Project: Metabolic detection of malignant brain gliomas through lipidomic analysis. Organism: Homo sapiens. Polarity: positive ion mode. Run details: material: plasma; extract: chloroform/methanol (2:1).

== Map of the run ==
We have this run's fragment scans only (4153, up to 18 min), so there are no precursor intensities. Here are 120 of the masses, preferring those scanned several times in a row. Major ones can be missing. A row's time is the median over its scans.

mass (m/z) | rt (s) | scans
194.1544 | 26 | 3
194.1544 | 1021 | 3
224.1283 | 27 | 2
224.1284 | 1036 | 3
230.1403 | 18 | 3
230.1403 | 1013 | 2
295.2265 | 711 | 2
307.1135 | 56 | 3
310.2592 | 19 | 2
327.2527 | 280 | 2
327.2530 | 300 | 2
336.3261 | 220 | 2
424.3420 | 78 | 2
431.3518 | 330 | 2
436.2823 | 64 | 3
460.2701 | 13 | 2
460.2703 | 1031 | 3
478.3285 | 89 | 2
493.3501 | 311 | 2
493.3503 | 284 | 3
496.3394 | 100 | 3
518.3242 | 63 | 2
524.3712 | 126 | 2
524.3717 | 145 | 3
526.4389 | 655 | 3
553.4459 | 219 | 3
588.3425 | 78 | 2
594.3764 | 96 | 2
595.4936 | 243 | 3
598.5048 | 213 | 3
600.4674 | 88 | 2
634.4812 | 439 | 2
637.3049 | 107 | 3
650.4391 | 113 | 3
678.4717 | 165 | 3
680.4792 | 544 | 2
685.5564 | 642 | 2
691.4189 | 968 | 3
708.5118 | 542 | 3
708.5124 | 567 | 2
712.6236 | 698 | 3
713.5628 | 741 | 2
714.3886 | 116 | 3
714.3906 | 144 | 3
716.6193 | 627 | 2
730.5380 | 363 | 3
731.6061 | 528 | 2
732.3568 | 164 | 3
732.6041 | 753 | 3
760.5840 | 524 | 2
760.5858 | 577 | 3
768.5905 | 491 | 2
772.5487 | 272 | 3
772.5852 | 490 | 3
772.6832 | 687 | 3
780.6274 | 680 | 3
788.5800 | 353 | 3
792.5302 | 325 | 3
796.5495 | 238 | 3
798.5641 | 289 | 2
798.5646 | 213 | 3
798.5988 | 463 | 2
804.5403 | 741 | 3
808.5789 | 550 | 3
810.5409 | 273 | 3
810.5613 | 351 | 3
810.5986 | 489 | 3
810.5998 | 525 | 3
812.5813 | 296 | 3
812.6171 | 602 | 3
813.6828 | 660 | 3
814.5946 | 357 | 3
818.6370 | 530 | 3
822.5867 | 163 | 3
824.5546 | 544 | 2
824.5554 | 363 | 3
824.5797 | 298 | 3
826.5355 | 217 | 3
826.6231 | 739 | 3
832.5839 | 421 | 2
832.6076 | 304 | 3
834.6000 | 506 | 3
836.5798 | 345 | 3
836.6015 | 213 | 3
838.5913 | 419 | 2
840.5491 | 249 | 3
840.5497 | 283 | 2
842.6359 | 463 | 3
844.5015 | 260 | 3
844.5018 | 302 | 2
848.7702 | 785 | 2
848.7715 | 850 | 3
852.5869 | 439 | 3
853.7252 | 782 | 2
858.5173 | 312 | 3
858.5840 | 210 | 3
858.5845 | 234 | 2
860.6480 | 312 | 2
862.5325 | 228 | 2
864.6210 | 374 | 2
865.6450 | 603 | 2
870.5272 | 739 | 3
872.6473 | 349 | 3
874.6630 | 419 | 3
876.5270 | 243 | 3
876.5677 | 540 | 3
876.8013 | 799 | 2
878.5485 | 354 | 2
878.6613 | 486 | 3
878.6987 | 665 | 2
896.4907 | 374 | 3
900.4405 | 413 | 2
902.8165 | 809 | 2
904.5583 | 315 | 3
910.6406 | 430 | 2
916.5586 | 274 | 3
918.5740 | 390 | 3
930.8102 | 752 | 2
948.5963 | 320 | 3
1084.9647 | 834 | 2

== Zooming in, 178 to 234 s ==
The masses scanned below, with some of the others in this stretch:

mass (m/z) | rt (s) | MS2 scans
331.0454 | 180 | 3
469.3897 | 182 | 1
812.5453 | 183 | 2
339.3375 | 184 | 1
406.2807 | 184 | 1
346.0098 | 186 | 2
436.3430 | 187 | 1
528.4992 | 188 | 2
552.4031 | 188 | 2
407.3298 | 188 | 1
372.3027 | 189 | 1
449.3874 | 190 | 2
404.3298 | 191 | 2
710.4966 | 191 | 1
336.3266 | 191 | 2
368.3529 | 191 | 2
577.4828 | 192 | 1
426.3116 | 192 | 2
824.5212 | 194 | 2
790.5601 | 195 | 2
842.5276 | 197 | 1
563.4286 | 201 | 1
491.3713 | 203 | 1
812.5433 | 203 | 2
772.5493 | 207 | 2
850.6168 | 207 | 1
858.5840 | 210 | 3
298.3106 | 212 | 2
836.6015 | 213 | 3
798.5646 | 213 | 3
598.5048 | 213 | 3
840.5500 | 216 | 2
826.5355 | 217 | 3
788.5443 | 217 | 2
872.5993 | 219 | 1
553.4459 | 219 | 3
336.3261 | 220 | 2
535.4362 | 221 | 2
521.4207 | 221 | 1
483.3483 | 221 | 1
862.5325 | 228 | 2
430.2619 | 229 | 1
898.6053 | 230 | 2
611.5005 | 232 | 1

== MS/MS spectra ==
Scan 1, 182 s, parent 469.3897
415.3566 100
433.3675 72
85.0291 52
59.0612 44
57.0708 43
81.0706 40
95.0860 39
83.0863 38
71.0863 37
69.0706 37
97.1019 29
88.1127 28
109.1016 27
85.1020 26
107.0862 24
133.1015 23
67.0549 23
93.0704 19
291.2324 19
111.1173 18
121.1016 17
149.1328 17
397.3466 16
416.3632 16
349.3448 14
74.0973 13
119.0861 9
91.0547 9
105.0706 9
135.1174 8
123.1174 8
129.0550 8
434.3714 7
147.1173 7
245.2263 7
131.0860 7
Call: By mass alone: 149.1328 C11H17+, 147.1173 C11H15+, 135.1174 C10H15+, 133.1015 C10H13+, 131.0860 C10H11+, 123.1174 C9H15+, 121.1016 C9H13+, 119.0861 C9H11+, 111.1173 C8H15+, 109.1016 C8H13+, 107.0862 C8H11+, 105.0706 C8H9+, 97.1019 C7H13+, 95.0860 C7H11+, 93.0704 C7H9+, 91.0547 C7H7+, 88.1127 C5H14N+, 85.1020 C6H13+, 85.0291 C4H5O2+, 83.0863 C6H11+, 81.0706 C6H9+, 74.0973 C4H12N+, 71.0863 C5H11+, 69.0706 C5H9+, 67.0549 C5H7+, 59.0612 C2H7N2+, 57.0708 C4H9+.

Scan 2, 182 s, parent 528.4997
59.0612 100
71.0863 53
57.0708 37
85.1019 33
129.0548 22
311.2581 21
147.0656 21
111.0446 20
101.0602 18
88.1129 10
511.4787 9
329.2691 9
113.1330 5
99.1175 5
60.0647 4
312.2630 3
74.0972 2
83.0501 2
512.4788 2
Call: C32H66NO4+; most likely C32H62O4 as [M+NH4]+. No structure assigned. Likely class: Fatty Acyls.
Structure candidates for C32H62O4 [M+NH4]+, most likely first: bis(11-methyldodecyl) hexanedioate, CC(C)CCCCCCCCCCOC(=O)CCCCC(=O)OCCCCCCCCCCC(C)C (16%); ditridecyl hexanedioate, CCCCCCCCCCCCCOC(=O)CCCCC(=O)OCCCCCCCCCCCCC (12%); none of these (72%)
Annotated peaks: 329.2691 = C19H37O4+; 147.0656 = C6H11O4+; 129.0548 = C6H9O3+; 113.1330 = C8H17+; 111.0446 = C6H7O2+; 101.0602 = C5H9O2+; 99.1175 = C7H15+; 85.1019 = C6H13+; 71.0863 = C5H11+; 57.0708 = C4H9+

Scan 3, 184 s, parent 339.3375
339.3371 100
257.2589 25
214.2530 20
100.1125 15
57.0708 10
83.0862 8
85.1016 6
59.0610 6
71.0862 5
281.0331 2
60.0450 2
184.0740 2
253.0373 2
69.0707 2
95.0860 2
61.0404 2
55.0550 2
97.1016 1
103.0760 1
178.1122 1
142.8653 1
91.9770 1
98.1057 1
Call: Likely 1-cyclohexyl-3-tetradecylurea, CCCCCCCCCCCCCCNC(=O)NC1CCCCC1 or a close isomer (C21H42N2O, [M+H]+). Likely class: Organic carbonic acids and derivatives.
Annotated peaks: 339.3371 = C21H43N2O+ (precursor); 257.2589 = C15H33N2O+; 214.2530 = C14H32N+; 100.1125 = C6H14N+; 97.1016 = C7H13+; 95.0860 = C7H11+; 85.1016 = C6H13+; 83.0862 = C6H11+; 71.0862 = C5H11+; 69.0707 = C5H9+; 60.0450 = C2H6NO+; 59.0610 = C2H7N2+; 57.0708 = C4H9+; 55.0550 = C4H7+

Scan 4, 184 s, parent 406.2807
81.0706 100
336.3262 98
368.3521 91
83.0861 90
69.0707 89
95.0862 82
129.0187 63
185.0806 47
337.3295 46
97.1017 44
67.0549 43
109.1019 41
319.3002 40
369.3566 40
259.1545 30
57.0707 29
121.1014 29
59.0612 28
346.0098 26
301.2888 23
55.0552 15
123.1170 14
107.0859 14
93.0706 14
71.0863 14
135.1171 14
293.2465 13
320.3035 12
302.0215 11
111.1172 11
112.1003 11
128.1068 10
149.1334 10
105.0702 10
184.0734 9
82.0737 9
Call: C20H40NO7+; most likely C20H36O7 as [M+NH4]+. No structure assigned. A better scan would help confirm this.
Structure candidates for C20H36O7 [M+NH4]+, most likely first: CCCCCCOC(=O)C(O)(CC(=O)OCCCC)CC(=O)OCCCC (19%); CCCCCCOC(=O)CC(O)(CC(=O)OCCCC)C(=O)OCCCC (in silico) (6%); none of these (75%)
Annotated peaks: 259.1545 = C13H23O5+; 185.0806 = C9H13O4+; 149.1334 = C11H17+; 135.1171 = C10H15+; 129.0187 = C5H5O4+; 123.1170 = C9H15+; 121.1014 = C9H13+; 111.1172 = C8H15+; 109.1019 = C8H13+; 107.0859 = C8H11+; 105.0702 = C8H9+; 97.1017 = C7H13+; 95.0862 = C7H11+; 93.0706 = C7H9+; 83.0861 = C6H11+; 81.0706 = C6H9+; 71.0863 = C5H11+; 69.0707 = C5H9+; 67.0549 = C5H7+; 57.0707 = C4H9+; 55.0552 = C4H7+

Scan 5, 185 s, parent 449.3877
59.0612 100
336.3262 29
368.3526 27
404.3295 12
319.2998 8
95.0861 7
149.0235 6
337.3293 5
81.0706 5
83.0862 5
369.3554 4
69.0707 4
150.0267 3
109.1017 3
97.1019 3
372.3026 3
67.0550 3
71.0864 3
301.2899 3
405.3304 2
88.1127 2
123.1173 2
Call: By mass alone: 95.0861 C7H11+, 59.0612 C2H7N2+.

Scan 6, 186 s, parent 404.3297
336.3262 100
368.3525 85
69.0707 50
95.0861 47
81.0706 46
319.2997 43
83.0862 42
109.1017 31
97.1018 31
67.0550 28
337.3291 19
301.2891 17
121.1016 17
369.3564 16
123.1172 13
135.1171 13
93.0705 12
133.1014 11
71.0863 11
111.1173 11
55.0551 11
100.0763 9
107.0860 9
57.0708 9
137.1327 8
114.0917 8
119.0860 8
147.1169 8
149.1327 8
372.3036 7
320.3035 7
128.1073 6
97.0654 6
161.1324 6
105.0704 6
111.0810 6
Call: Tentative composition C23H47ClNO2+.
Annotated peaks: 372.3036 = C22H43ClNO+; 368.3525 = C23H46NO2+; 336.3262 = C22H42NO+; 161.1324 = C12H17+; 149.1327 = C11H17+; 147.1169 = C11H15+; 137.1327 = C10H17+; 135.1171 = C10H15+; 133.1014 = C10H13+; 128.1073 = C7H14NO+; 123.1172 = C9H15+; 121.1016 = C9H13+; 119.0860 = C9H11+; 114.0917 = C6H12NO+; 111.1173 = C8H15+; 111.0810 = C7H11O+; 109.1017 = C8H13+; 107.0860 = C8H11+; 105.0704 = C8H9+; 100.0763 = C5H10NO+; 97.1018 = C7H13+; 97.0654 = C6H9O+; 95.0861 = C7H11+; 93.0705 = C7H9+; 83.0862 = C6H11+; 81.0706 = C6H9+; 71.0863 = C5H11+; 69.0707 = C5H9+; 67.0550 = C5H7+; 57.0708 = C4H9+; 55.0551 = C4H7+

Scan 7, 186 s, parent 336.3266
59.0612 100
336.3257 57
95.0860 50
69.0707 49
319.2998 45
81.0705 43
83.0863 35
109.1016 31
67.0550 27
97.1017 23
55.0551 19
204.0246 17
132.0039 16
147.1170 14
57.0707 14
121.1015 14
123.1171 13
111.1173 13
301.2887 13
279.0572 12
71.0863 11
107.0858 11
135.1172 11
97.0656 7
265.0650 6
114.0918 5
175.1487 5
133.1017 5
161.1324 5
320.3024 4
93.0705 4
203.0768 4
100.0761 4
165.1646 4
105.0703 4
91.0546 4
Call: The ion is C22H42NO+. A better scan would help confirm this.
Annotated peaks: 336.3257 = C22H42NO+ (precursor); 319.2998 = C22H39O+; 301.2887 = C22H37+; 175.1487 = C13H19+; 161.1324 = C12H17+; 147.1170 = C11H15+; 135.1172 = C10H15+; 133.1017 = C10H13+; 123.1171 = C9H15+; 121.1015 = C9H13+; 114.0918 = C6H12NO+; 111.1173 = C8H15+; 109.1016 = C8H13+; 107.0858 = C8H11+; 97.1017 = C7H13+; 97.0656 = C6H9O+; 95.0860 = C7H11+; 93.0705 = C7H9+; 83.0863 = C6H11+; 81.0705 = C6H9+; 71.0863 = C5H11+; 69.0707 = C5H9+; 67.0550 = C5H7+; 57.0707 = C4H9+; 55.0551 = C4H7+

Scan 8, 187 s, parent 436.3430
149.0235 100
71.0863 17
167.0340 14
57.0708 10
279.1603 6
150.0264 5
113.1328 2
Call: C26H46NO4+; most likely C26H42O4 as [M+NH4]+. No structure assigned. Likely class: Benzene and substituted derivatives.
Structure candidates for C26H42O4 [M+NH4]+, most likely first: Dinonyl phthalate, CCCCCCCCCOC(=O)c1ccccc1C(=O)OCCCCCCCCC (11%); Octyl decyl phthalate, CCCCCCCCCCOC(=O)c1ccccc1C(=O)OCCCCCCCC (5%); 1-O-heptyl 2-O-undecyl benzene-1,2-dicarboxylate, CCCCCCCCCCCOC(=O)c1ccccc1C(=O)OCCCCCCC (4%); bis(2-ethylheptyl) benzene-1,2-dicarboxylate, CCCCCC(CC)COC(=O)c1ccccc1C(=O)OCC(CC)CCCCC (3%); none of these (77%)
Annotated peaks: 279.1603 = C16H23O4+; 167.0340 = C8H7O4+; 149.0235 = C8H5O3+; 71.0863 = C5H11+; 57.0708 = C4H9+

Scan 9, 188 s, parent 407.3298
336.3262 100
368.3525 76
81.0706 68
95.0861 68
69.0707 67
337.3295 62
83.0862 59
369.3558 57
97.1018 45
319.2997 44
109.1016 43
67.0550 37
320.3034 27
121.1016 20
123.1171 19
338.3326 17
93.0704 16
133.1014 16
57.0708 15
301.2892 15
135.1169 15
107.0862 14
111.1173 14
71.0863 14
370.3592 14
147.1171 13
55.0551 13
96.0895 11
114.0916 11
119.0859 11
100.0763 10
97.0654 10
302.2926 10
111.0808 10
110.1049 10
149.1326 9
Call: By mass alone: 149.1326 C11H17+, 147.1171 C11H15+, 135.1169 C10H15+, 133.1014 C10H13+, 123.1171 C9H15+, 121.1016 C9H13+, 119.0859 C9H11+, 111.1173 C8H15+, 109.1016 C8H13+, 107.0862 C8H11+, 97.1018 C7H13+, 95.0861 C7H11+, 93.0704 C7H9+, 83.0862 C6H11+, 81.0706 C6H9+, 71.0863 C5H11+, 69.0707 C5H9+, 67.0550 C5H7+, 57.0708 C4H9+, 55.0551 C4H7+.

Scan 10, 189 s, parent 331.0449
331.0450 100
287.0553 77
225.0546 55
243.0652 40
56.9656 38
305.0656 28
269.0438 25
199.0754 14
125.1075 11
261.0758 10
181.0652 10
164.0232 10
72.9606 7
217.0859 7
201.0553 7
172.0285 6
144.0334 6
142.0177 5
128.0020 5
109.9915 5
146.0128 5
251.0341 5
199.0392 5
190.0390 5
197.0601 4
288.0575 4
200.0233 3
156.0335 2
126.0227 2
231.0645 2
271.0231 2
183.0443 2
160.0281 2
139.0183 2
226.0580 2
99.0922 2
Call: Mass differences fit CO2 to 287.0553. By mass alone: 125.1075 C7H13N2+.

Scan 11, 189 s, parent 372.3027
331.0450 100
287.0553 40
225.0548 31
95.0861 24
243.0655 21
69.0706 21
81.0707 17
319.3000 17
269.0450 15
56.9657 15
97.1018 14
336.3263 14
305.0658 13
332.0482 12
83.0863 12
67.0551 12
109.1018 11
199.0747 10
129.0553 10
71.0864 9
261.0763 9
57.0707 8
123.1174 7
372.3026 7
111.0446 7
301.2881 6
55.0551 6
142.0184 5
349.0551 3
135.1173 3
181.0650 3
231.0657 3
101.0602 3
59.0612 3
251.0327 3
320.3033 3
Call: Mass differences fit HCl to 336.3263. By mass alone: 123.1174 C9H15+, 109.1018 C8H13+, 97.1018 C7H13+, 95.0861 C7H11+, 83.0863 C6H11+, 81.0707 C6H9+, 71.0864 C5H11+, 69.0706 C5H9+, 67.0551 C5H7+, 57.0707 C4H9+, 55.0551 C4H7+.

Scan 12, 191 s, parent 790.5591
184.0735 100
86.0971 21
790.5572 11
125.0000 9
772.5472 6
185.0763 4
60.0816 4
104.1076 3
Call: A weak lead: PC 34:2;O2, C42H80NO10P, [M+H]+.
Annotated peaks: 790.5572 = C42H81NO10P+ (precursor); 772.5472 = C42H79NO9P+; 125.0000 = C2H6O4P+; 86.0971 = C5H12N+

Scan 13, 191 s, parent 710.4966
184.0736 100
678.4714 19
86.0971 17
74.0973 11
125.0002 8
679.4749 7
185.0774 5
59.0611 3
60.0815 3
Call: Tentative composition C36H73NO10P+. Likely class: Glycerophospholipids.
Annotated peaks: 678.4714 = C35H69NO9P+; 125.0002 = C2H6O4P+; 86.0971 = C5H12N+; 74.0973 = C4H12N+

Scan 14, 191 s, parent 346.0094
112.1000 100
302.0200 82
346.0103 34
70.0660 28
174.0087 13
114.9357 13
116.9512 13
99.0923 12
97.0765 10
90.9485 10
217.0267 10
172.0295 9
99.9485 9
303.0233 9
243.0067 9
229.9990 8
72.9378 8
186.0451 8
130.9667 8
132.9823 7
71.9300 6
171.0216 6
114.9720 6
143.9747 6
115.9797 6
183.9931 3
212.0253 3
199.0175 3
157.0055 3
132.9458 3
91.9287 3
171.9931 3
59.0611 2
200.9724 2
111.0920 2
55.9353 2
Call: Reads as iron adduct ion (FeC10H14N2O8+). A better scan would help confirm this.

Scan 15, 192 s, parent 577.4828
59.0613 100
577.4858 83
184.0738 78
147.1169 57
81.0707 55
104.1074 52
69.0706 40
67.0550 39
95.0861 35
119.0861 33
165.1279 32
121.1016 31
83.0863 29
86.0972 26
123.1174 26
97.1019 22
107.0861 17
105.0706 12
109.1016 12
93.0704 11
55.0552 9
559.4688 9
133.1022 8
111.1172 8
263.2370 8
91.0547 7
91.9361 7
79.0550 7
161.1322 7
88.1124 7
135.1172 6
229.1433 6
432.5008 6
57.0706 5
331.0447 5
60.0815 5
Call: By mass alone: 147.1169 C11H15+, 135.1172 C10H15+, 133.1022 C10H13+, 123.1174 C9H15+, 121.1016 C9H13+, 119.0861 C9H11+, 111.1172 C8H15+, 109.1016 C8H13+, 107.0861 C8H11+, 105.0706 C8H9+, 104.1074 C5H14NO+, 97.1019 C7H13+, 95.0861 C7H11+, 93.0704 C7H9+, 91.0547 C7H7+, 88.1124 C5H14N+, 86.0972 C5H12N+, 83.0863 C6H11+, 81.0707 C6H9+, 79.0550 C6H7+, 69.0706 C5H9+, 67.0550 C5H7+, 60.0815 C3H10N+, 59.0613 C2H7N2+, 57.0706 C4H9+, 55.0552 C4H7+. Often a marker: 104.1074 (choline); isomers are possible.

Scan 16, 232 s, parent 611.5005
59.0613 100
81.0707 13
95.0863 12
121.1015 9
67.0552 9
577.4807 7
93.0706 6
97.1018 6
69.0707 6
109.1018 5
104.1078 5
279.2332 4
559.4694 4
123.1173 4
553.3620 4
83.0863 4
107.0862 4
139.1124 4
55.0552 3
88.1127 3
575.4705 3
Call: By mass alone: 121.1015 C9H13+, 97.1018 C7H13+, 95.0863 C7H11+, 93.0706 C7H9+, 81.0707 C6H9+, 69.0707 C5H9+, 67.0552 C5H7+, 59.0613 C2H7N2+. Tentative formulas, best first: C35H67N2O6+ 0.14.

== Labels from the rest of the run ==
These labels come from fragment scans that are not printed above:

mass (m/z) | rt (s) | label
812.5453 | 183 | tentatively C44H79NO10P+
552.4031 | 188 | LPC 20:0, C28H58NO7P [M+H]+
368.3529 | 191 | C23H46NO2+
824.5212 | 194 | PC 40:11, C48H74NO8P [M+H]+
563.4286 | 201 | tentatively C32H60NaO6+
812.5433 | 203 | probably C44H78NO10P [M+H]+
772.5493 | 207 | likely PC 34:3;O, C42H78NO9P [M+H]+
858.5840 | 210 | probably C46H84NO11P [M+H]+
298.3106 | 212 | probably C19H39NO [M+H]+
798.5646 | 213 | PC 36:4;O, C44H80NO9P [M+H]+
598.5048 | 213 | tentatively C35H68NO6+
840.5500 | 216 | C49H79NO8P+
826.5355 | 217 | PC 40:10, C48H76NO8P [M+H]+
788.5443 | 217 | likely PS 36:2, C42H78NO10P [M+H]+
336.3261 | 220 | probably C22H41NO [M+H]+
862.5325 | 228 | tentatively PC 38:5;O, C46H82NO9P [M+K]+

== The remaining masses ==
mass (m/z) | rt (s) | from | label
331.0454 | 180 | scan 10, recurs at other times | no label (perhaps background, or a peak's tail)
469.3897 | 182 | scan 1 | no label
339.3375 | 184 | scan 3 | likely 1-cyclohexyl-3-tetradecylurea or an isomer, C21H42N2O [M+H]+, usually a lab contaminant
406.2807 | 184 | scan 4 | probably C20H36O7 [M+NH4]+
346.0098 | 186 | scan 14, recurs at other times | probably an iron adduct ion (perhaps background, or a peak's tail)
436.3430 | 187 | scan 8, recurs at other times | probably C26H42O4 [M+NH4]+ (perhaps background, or a peak's tail)
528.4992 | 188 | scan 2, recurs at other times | probably C32H62O4 [M+NH4]+ (perhaps background, or a peak's tail)
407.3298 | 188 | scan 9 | no label
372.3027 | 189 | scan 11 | no label
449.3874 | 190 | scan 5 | no label
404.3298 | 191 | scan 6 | tentatively C23H47ClNO2+
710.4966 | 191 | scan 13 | tentatively C36H73NO10P+
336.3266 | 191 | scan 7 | probably C22H42NO+
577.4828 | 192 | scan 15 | no label
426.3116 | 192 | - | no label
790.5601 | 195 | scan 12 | tentatively PC 34:2;O2, C42H80NO10P [M+H]+
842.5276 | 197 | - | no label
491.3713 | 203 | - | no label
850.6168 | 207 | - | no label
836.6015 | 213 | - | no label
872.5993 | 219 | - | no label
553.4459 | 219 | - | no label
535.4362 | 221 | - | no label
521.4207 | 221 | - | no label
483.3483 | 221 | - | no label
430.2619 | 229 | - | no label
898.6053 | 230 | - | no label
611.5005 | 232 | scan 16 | no label